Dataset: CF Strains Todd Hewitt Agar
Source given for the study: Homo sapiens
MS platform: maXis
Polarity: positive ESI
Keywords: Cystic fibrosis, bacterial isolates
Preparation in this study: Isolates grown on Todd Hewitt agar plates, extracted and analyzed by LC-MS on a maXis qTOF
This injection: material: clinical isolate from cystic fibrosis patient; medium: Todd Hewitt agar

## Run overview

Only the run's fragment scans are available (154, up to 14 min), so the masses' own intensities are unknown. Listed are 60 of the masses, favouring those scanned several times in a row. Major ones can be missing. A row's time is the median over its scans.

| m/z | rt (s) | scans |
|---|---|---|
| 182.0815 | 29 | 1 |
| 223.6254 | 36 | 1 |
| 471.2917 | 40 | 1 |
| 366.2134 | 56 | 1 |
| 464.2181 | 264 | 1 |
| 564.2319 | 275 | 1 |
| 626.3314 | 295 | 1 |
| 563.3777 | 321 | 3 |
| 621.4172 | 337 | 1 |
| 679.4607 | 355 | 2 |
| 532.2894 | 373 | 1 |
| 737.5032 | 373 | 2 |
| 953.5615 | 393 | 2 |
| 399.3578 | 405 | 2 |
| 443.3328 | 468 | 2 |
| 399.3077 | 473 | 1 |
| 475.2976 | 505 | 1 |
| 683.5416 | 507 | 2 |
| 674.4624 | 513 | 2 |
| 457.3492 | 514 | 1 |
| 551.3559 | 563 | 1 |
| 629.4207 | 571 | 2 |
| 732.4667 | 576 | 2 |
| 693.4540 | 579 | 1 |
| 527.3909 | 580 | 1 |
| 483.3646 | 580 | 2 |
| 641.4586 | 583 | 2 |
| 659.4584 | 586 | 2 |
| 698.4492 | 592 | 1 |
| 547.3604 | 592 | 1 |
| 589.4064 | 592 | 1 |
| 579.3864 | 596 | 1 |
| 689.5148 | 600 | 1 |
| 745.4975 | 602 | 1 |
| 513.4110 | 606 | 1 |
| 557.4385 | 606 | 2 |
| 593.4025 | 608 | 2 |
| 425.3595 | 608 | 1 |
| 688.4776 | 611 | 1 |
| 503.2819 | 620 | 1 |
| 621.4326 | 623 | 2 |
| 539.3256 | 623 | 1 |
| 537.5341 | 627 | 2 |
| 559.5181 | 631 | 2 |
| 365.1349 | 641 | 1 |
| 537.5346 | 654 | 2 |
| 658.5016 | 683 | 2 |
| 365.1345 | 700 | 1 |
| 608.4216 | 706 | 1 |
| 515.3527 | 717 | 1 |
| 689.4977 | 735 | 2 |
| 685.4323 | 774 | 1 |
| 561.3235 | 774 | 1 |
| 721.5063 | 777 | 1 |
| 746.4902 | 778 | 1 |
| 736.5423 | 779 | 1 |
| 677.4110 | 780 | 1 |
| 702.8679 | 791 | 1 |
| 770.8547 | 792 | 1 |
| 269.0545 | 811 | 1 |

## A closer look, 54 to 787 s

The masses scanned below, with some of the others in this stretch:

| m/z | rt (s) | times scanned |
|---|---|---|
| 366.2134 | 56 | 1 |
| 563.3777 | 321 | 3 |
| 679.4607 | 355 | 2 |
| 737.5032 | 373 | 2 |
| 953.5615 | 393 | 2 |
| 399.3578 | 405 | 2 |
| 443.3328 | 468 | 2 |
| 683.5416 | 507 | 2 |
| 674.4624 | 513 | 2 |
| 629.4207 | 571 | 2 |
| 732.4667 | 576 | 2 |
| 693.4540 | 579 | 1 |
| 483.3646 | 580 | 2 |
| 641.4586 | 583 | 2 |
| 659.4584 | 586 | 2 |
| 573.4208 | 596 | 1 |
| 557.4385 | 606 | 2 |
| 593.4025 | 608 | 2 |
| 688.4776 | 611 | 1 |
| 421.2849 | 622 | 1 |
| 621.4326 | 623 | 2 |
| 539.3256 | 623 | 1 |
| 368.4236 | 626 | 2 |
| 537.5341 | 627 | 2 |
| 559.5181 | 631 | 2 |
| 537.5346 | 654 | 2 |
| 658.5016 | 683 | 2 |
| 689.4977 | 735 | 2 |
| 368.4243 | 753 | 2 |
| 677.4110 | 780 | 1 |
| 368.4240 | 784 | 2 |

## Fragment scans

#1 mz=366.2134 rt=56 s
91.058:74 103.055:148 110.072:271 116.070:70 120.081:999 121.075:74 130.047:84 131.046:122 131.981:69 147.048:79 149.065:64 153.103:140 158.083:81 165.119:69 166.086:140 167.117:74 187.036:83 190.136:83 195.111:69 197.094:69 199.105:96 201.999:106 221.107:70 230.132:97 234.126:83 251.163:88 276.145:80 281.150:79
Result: Small ions: 121.075 C7H9N2+, 120.081 C8H10N+, 116.070 C5H10NO2+, 103.055 C8H7+.

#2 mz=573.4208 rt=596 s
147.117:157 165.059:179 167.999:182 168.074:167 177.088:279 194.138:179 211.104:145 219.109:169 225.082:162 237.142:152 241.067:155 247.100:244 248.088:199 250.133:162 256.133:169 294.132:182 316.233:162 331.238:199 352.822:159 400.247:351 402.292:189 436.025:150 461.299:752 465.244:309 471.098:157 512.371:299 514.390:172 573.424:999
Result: Small ions: 147.117 C11H15+.

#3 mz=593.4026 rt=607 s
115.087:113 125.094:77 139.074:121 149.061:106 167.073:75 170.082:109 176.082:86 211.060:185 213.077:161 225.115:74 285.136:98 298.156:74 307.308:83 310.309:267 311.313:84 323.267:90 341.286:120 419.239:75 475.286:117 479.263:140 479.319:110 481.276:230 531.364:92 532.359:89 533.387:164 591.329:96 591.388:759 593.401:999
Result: Best ion formula, uncertain: C32H58NaO8+. A better scan would help confirm this.

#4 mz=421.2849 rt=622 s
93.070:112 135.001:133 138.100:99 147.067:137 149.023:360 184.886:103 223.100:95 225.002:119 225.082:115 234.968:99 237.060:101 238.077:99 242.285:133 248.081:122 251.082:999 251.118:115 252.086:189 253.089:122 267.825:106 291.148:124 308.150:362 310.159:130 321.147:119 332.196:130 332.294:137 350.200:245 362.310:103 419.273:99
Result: Best ion formula, uncertain: C27H37N2O2+.
Peaks:
  93.070 = C7H9+
  251.082 = C15H11N2O2+
  251.118 = C16H15N2O+
  291.148 = C19H19N2O+
Candidates for C27H36N2O2 [M+H]+, with the chance of each:
  1-(2-ethylhexylamino)-4-(pentylamino)anthracene-9,10-dione, CCCCCNc1ccc(NCC(CC)CCCC)c2c1C(=O)c1ccccc1C2=O (0.16)
  CCCCC(CC)CNc1ccc(NCCC(C)C)c2c1C(=O)c1ccccc1C2=O (0.14)
  something else (0.70)

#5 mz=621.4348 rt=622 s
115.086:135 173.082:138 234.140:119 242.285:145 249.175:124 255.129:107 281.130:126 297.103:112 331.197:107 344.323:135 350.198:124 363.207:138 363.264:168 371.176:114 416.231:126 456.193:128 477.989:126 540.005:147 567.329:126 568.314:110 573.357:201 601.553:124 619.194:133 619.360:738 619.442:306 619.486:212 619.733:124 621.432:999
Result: Small ions: 115.086 C5H11N2O+.

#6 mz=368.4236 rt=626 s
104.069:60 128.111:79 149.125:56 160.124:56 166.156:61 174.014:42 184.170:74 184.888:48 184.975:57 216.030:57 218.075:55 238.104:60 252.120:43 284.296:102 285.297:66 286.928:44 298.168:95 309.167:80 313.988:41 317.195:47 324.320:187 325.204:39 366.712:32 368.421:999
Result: Best ion formula, uncertain: C25H54N+. A better scan would help confirm this.

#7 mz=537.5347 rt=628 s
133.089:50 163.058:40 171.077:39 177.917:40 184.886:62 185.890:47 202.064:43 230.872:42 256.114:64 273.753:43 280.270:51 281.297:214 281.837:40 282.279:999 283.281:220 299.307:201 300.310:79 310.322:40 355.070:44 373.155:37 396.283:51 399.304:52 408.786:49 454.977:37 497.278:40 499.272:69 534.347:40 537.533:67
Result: Ion C34H69N2O2+, likely [M+H]+ of C34H68N2O2; structure open. A better scan would help confirm this.
Peaks:
  282.279 = C18H36NO+
  299.307 = C18H39N2O+
  537.533 = precursor
Candidates for C34H68N2O2 [M+H]+, with the chance of each:
  N-[2-(hexadecanoylamino)ethyl]hexadecanamide, CCCCCCCCCCCCCCCC(=O)NCCNC(=O)CCCCCCCCCCCCCCC (0.15)
  something else (0.85)

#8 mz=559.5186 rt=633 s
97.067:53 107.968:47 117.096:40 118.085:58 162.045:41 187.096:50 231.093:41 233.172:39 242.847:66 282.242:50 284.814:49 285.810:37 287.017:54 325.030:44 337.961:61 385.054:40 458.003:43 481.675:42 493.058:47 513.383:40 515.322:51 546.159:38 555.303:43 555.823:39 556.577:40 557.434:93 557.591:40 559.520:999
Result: Comes out with scan 7, and the two masses fit one molecule, C34H68N2O2, as [M+H]+ there and [M+Na]+ here. So this ion is probably C34H68N2NaO2+.

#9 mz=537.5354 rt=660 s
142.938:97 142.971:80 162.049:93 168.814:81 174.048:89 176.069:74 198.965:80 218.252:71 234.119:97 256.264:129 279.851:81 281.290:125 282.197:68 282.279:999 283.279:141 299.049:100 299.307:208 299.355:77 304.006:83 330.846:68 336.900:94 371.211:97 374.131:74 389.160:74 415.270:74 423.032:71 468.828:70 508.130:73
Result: Ion C34H69N2O2+, likely [M+H]+ of C34H68N2O2; structure open. Likely class: Fatty Acyls.
Peaks:
  256.264 = C16H34NO+
  282.279 = C18H36NO+
  299.307 = C18H39N2O+
Candidates for C34H68N2O2 [M+H]+, with the chance of each:
  N-[2-(hexadecanoylamino)ethyl]hexadecanamide, CCCCCCCCCCCCCCCC(=O)NCCNC(=O)CCCCCCCCCCCCCCC (0.38)
  2-hexyl-N-[2-(2-hexyldecanoylamino)ethyl]decanamide, CCCCCCCCC(CCCCCC)C(=O)NCCNC(=O)C(CCCCCC)CCCCCCCC (0.03)
  something else (0.59)

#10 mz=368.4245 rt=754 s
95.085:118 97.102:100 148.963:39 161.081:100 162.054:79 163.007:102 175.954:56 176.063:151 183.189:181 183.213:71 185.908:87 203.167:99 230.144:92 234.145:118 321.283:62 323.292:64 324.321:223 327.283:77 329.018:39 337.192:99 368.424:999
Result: Best ion formula, uncertain: C25H54N+. A better scan would help confirm this.

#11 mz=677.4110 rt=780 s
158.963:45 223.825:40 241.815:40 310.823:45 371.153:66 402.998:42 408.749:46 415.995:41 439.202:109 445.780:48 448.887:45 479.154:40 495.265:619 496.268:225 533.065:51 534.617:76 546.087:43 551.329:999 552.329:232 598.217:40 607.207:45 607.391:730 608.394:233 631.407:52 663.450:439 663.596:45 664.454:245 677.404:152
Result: Formula candidates: C35H57N4O9+, score 0.16.

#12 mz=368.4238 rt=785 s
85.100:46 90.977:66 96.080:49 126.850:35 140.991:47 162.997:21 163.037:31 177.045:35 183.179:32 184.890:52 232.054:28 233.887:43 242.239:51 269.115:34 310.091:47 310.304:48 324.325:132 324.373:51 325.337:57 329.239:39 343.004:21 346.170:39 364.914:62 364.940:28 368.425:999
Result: Best ion formula, uncertain: C25H54N+. A better scan would help confirm this.

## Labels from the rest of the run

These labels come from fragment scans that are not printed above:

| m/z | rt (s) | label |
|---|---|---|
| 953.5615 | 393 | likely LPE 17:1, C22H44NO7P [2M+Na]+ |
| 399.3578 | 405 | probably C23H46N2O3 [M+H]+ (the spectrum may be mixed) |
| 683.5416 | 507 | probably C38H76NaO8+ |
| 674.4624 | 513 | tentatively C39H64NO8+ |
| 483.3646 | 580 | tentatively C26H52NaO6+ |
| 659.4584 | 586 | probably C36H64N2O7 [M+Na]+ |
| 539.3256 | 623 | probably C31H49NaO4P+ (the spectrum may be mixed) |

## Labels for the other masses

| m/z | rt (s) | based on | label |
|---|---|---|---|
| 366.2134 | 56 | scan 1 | unlabelled |
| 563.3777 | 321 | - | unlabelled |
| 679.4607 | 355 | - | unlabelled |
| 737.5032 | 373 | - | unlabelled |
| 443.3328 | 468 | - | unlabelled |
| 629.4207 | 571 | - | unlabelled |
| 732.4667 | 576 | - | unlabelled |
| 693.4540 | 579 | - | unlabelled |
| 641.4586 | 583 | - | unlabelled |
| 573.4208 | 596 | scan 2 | unlabelled |
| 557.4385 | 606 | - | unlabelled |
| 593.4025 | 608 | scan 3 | tentatively C32H58NaO8+ |
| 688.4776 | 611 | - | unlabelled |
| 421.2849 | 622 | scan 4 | tentatively C27H37N2O2+ |
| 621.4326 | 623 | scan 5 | unlabelled |
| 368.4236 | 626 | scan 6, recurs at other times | tentatively C25H54N+ (perhaps background, or a peak's tail) |
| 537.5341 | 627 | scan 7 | probably C34H68N2O2 [M+H]+ |
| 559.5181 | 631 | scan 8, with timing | probably [M+Na]+ of the molecule that gives 537.5341 (C34H68N2O2) |
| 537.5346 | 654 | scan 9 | probably C34H68N2O2 [M+H]+ |
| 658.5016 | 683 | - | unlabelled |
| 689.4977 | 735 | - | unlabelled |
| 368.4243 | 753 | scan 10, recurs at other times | tentatively C25H54N+ (perhaps background, or a peak's tail) |
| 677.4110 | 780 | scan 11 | unlabelled |
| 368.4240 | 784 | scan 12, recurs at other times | tentatively C25H54N+ (perhaps background, or a peak's tail) |

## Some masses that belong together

- At 627 s, 2 masses probably come from one molecule, C34H68N2O2: 537.5341 [M+H]+ and 559.5181 [M+Na]+.